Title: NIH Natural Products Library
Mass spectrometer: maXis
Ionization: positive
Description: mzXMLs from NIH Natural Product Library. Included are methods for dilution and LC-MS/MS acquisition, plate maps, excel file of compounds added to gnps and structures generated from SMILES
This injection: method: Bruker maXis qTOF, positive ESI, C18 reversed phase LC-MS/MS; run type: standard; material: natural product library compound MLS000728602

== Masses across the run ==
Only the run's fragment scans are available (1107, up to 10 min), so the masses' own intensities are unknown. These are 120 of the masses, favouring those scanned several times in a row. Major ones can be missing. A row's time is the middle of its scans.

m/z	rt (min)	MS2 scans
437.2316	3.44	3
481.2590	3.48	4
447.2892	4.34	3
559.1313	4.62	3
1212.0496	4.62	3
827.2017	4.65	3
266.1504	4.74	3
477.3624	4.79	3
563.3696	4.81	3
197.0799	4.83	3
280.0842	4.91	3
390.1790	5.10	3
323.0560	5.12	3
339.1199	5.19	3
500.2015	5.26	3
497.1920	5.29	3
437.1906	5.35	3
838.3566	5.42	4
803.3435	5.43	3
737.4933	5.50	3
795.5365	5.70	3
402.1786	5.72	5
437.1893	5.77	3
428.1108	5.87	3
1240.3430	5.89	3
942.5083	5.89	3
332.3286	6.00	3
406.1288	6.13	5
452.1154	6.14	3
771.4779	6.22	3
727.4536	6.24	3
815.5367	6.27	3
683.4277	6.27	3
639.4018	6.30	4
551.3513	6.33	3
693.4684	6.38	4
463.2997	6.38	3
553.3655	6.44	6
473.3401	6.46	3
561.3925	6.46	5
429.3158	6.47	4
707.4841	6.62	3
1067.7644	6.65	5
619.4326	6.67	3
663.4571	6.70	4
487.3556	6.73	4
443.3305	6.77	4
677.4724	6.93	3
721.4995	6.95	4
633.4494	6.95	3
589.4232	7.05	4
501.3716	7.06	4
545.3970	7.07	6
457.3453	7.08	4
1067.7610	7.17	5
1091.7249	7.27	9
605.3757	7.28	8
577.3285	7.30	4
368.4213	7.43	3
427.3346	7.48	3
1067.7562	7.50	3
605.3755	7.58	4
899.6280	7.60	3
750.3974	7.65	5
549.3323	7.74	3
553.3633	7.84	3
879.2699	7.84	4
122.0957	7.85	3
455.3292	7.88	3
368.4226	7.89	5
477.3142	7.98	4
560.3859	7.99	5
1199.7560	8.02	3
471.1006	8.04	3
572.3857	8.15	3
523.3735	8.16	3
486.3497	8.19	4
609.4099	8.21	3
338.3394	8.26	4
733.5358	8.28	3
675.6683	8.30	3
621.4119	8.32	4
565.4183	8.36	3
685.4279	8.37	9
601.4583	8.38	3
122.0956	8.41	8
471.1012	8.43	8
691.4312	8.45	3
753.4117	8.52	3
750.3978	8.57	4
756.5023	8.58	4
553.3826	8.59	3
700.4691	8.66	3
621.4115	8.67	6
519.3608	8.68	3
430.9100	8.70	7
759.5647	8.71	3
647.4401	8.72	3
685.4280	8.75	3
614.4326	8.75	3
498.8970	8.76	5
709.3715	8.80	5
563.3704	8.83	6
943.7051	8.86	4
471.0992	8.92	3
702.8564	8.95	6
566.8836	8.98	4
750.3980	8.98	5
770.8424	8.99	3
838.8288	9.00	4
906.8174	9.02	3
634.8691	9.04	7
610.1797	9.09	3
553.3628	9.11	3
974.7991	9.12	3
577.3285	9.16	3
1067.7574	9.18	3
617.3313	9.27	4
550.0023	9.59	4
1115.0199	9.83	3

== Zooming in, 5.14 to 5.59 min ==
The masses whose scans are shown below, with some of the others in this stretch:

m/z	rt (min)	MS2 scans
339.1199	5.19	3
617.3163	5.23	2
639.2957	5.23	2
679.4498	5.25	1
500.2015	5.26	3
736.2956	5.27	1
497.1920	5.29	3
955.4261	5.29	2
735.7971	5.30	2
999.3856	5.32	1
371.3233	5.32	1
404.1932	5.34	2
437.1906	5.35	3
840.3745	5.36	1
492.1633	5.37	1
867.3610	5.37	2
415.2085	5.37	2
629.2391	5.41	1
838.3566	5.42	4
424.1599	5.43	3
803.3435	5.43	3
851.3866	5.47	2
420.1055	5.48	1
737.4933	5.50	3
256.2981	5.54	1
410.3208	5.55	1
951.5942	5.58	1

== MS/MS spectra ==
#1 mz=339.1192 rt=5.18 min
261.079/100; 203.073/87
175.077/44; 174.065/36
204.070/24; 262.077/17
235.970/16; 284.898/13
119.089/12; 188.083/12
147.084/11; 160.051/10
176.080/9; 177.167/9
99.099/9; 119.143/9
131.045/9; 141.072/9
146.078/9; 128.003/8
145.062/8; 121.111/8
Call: Tentative composition C20H19O5+. A better scan would help confirm this.
Peak assignments: 175.077 = C11H11O2+; 203.073 = C12H11O3+; 261.079 = C14H13O5+ loss of C6H6
Candidates for C20H18O5 [M+H]+, with the chance of each: 13% 2-(3-benzyl-4,7-dimethyl-2-oxochromen-5-yl)oxyacetic acid, Cc1cc(OCC(=O)O)c2c(C)c(Cc3ccccc3)c(=O)oc2c1; 8% Cc1c(Cc2ccccc2)c(=O)oc2c(C)c(OCC(=O)O)ccc12; 79% something else

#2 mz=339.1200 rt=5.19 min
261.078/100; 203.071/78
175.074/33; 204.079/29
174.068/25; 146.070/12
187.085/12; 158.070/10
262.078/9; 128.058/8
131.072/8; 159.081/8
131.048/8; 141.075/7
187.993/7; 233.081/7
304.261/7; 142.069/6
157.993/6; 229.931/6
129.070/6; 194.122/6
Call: C20H19O5+; most likely C20H18O5 as [M+H]+. No structure assigned.
Peak assignments: 129.070 = C10H9+; 131.072 = C6H11O3+; 159.081 = C11H11O+; 175.074 = C11H11O2+; 203.071 = C12H11O3+; 233.081 = C13H13O4+; 261.078 = C14H13O5+ loss of C6H6
Candidates for C20H18O5 [M+H]+, with the chance of each: 20% 2-(3-benzyl-4,7-dimethyl-2-oxochromen-5-yl)oxyacetic acid, Cc1cc(OCC(=O)O)c2c(C)c(Cc3ccccc3)c(=O)oc2c1; 13% Cc1c(Cc2ccccc2)c(=O)oc2c(C)c(OCC(=O)O)ccc12; 67% something else

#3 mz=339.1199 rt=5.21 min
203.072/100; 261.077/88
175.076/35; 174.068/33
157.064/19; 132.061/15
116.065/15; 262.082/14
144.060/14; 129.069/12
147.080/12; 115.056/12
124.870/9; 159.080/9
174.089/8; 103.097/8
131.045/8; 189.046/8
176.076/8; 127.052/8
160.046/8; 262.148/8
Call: Tentative composition C20H19O5+. A better scan would help confirm this.
Peak assignments: 115.056 = C9H7+; 129.069 = C10H9+; 147.080 = C10H11O+; 157.064 = C11H9O+; 159.080 = C11H11O+; 175.076 = C11H11O2+; 203.072 = C12H11O3+; 261.077 = C14H13O5+ loss of C6H6
Candidates for C20H18O5 [M+H]+, with the chance of each: 13% 2-(3-benzyl-4,7-dimethyl-2-oxochromen-5-yl)oxyacetic acid, Cc1cc(OCC(=O)O)c2c(C)c(Cc3ccccc3)c(=O)oc2c1; 8% Cc1c(Cc2ccccc2)c(=O)oc2c(C)c(OCC(=O)O)ccc12; 79% something else

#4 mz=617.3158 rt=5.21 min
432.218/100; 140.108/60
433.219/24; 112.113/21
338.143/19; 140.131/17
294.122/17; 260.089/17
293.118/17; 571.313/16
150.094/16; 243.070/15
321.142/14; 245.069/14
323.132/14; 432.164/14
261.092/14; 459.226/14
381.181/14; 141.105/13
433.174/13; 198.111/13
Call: Neutral losses: CH2O2 to 571.313. Small ions: 112.113 C7H14N+.

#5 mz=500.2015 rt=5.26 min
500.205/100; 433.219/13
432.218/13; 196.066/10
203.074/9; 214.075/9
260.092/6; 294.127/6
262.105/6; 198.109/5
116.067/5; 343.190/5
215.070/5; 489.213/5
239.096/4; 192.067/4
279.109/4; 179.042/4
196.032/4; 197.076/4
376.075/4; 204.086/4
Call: Tentative composition C28H31NNaO6+. Another ion of the same compound would help confirm this.
Peak assignments: 192.067 = C10H10NO3+; 198.109 = C8H17NNaO3+; 262.105 = C12H17NNaO4+; 500.205 = precursor

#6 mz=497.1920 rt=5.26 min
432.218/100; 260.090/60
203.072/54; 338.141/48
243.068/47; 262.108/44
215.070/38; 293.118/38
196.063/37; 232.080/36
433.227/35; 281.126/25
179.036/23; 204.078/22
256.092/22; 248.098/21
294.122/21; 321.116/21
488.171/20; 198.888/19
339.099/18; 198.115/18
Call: Tentative composition C25H27F2N6OS+. A better scan would help confirm this.
Peak assignments: 232.080 = C13H14NOS+; 432.218 = C25H27FN5O+ loss of FNS

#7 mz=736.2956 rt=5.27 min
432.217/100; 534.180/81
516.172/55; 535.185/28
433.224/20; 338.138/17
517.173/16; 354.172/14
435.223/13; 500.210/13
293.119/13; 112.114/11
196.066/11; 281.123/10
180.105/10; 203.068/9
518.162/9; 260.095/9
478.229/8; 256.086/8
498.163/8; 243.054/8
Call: Unassigned.

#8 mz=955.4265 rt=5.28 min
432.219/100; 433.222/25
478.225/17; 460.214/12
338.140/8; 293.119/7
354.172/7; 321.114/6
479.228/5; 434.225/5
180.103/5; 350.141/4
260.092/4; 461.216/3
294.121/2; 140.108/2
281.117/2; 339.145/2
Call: Tentatively CCc1cc2c(-c3ccccc3)cc(=O)oc2cc1OC(C)C(=O)NCC1CCC(C(=O)O)CC1 (C28H31NO6, [2M+H]+). Another ion of the same compound would help confirm this.
Peak assignments: 180.103 = C10H14NO2+; 293.119 = C19H17O3+; 338.140 = C20H20NO4+; 354.172 = C21H24NO4+

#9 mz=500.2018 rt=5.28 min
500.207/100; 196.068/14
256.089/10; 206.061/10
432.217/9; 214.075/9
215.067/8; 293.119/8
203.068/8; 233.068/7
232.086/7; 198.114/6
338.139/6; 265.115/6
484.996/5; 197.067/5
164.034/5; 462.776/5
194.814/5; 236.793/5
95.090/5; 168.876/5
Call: Tentative composition C28H31NNaO6+. Another ion of the same compound would help confirm this.
Peak assignments: 198.114 = C10H16NO3+; 203.068 = C10H12NaO3+; 206.061 = C14H8NO+; 215.067 = C11H12NaO3+; 500.207 = precursor

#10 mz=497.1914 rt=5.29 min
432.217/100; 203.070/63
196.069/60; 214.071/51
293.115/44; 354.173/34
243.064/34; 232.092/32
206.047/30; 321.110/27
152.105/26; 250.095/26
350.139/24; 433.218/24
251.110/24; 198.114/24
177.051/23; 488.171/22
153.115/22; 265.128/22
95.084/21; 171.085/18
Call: [M+H]+ of C25H26F2N6OS, probably Carsatrin, OC(CSc1ncnc2nc[nH]c12)CN1CCN(C(c2ccc(F)cc2)c2ccc(F)cc2)CC1. Likely class: Benzene and substituted derivatives.
Peak assignments: 432.217 = C25H27FN5O+ loss of FNS
Candidates for C25H26F2N6OS [M+H]+, with the chance of each: 83% Carsatrin, OC(CSc1ncnc2nc[nH]c12)CN1CCN(C(c2ccc(F)cc2)c2ccc(F)cc2)CC1; 17% something else

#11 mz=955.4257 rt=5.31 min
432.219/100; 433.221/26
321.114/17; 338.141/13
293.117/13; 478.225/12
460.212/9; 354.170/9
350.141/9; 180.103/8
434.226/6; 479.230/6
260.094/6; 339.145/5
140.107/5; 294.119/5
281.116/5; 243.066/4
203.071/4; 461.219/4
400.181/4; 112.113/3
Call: Tentatively CCc1cc2c(-c3ccccc3)cc(=O)oc2cc1OC(C)C(=O)NCC1CCC(C(=O)O)CC1 (C28H31NO6, [2M+H]+). Another ion of the same compound would help confirm this.
Peak assignments: 140.107 = C8H14NO+; 180.103 = C10H14NO2+; 243.066 = C14H11O4+; 260.094 = C14H14NO4+; 338.141 = C20H20NO4+; 350.141 = C21H20NO4+; 354.170 = C21H24NO4+; 432.219 = C27H30NO4+

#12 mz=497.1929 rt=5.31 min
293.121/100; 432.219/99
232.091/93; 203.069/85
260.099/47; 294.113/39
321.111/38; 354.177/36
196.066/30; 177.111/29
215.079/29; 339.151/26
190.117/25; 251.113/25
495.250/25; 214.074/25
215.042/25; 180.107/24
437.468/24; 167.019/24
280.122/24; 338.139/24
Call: [M+H]+ of C25H26F2N6OS, probably Carsatrin, OC(CSc1ncnc2nc[nH]c12)CN1CCN(C(c2ccc(F)cc2)c2ccc(F)cc2)CC1.
Peak assignments: 180.107 = C5H12F2N5+; 190.117 = C8H14F2N3+; 432.219 = C25H27FN5O+ loss of FNS
Candidates for C25H26F2N6OS [M+H]+, with the chance of each: 83% Carsatrin, OC(CSc1ncnc2nc[nH]c12)CN1CCN(C(c2ccc(F)cc2)c2ccc(F)cc2)CC1; 17% something else

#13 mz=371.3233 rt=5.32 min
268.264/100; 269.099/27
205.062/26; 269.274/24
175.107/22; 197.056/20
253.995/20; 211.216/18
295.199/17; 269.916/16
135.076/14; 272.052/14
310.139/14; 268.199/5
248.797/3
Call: Formula candidates: C21H43N2O3+, score 0.13.

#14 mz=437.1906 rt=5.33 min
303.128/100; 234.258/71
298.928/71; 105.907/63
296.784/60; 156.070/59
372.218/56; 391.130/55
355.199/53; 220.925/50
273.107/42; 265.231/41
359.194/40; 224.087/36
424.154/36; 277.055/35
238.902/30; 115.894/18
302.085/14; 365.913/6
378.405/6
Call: Tentative composition C24H30NaO6+. A better scan would help confirm this. Much of the strong signal is not assigned to this ion.

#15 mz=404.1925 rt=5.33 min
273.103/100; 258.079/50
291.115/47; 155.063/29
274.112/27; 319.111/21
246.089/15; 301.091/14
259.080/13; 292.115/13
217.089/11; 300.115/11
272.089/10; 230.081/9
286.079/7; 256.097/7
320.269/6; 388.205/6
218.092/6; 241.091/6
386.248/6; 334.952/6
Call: Tentatively COc1ccc(-c2nc(C(=O)NCCCCCO)cc3c2[nH]c2ccccc23)cc1 or a related isomer (C24H25N3O3, [M+H]+). Likely class: Harmala alkaloids.
Peak assignments: 218.092 = C11H12N3O2+; 230.081 = C13H12NO3+; 256.097 = C15H14NO3+; 273.103 = C18H13N2O+; 300.115 = C19H14N3O+; 319.111 = C19H15N2O3+ loss of C5H11N

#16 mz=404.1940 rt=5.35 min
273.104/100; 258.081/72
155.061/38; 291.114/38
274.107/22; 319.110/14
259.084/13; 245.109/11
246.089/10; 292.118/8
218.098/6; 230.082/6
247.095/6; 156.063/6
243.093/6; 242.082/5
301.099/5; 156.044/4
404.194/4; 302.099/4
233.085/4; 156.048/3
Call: Tentatively COc1ccc(-c2nc(C(=O)NCCCCCO)cc3c2[nH]c2ccccc23)cc1 or a related isomer (C24H25N3O3, [M+H]+). Likely class: Harmala alkaloids.
Peak assignments: 155.061 = C10H7N2+; 156.044 = C10H6NO+; 218.098 = C16H12N+; 230.082 = C13H12NO3+; 242.082 = C14H12NO3+; 243.093 = C17H11N2+; 245.109 = C17H13N2+; 273.104 = C18H13N2O+; 291.114 = C18H15N2O2+; 301.099 = C19H13N2O2+; 319.110 = C19H15N2O3+ loss of C5H11N; 404.194 = precursor

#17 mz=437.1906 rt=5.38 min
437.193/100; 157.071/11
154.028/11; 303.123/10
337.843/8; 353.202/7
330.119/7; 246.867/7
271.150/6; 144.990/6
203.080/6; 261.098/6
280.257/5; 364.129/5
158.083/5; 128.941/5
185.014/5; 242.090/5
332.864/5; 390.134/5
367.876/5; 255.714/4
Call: Tentative composition C24H30NaO6+. A better scan would help confirm this.

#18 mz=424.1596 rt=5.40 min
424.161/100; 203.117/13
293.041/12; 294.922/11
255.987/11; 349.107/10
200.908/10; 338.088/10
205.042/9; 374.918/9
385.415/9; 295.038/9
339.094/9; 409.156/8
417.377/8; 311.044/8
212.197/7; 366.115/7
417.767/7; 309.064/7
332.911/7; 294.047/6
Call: Tentative composition C24H23N3NaO3+. Another ion of the same compound would help confirm this.

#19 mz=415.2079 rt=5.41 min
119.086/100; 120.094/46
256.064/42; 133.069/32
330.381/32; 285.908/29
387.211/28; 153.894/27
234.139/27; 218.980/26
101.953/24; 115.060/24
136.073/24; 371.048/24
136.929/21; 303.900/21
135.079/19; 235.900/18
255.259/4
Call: Composition C22H32NaO6+; not identified further. A better scan would help confirm this. Much of the strong signal is not assigned to this ion.

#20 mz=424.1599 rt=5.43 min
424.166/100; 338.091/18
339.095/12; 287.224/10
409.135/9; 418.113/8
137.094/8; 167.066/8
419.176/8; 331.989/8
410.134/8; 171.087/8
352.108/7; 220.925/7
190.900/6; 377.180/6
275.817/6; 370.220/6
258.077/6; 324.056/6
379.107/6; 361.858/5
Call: Tentative composition C24H23N3NaO3+. Another ion of the same compound would help confirm this.

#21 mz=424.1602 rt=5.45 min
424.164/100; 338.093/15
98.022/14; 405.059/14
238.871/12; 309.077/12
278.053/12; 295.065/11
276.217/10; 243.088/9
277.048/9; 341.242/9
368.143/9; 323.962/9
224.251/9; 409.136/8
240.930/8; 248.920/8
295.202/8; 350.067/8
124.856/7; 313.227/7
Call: Tentative composition C24H23N3NaO3+. Another ion of the same compound would help confirm this.

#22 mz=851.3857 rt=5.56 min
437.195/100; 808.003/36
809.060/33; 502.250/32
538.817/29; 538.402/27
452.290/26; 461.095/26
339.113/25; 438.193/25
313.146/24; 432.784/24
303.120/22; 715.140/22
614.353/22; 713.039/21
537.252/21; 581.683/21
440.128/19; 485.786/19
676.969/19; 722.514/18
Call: Tentative composition C48H60NaO12+. A better scan would help confirm this.
Peak assignments: 313.146 = C19H21O4+
Candidates for C24H30O6 [2M+Na]+, with the chance of each: 24% Eplerenone, COC(=O)C1CC2=CC(=O)CCC2(C)C23OC2CC2(C)C(CCC24CCC(=O)O4)C13; 76% something else

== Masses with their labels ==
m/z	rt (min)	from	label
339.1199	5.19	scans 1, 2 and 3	probably C20H18O5 [M+H]+
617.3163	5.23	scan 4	unlabelled
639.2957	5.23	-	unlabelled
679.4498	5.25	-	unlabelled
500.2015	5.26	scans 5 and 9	tentatively C28H31NNaO6+
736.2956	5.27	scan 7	unlabelled
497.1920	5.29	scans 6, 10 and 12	likely Carsatrin, C25H26F2N6OS [M+H]+
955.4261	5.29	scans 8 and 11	tentatively CCc1cc2c(-c3ccccc3)cc(=O)oc2cc1OC(C)C(=O)NCC1CCC(C(=O)O)CC1, C28H31NO6 [2M+H]+
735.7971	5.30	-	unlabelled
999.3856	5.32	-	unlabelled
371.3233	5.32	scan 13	unlabelled
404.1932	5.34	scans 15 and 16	tentatively COc1ccc(-c2nc(C(=O)NCCCCCO)cc3c2[nH]c2ccccc23)cc1 or an isomer, C24H25N3O3 [M+H]+
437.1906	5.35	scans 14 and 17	tentatively C24H30NaO6+ (the spectrum may be mixed)
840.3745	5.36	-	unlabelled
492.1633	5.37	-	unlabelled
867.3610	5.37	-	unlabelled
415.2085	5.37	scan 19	probably C22H32NaO6+ (the spectrum may be mixed)
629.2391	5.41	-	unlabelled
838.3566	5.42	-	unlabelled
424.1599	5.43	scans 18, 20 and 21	tentatively C24H23N3NaO3+
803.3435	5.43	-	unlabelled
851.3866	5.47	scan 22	tentatively C48H60NaO12+
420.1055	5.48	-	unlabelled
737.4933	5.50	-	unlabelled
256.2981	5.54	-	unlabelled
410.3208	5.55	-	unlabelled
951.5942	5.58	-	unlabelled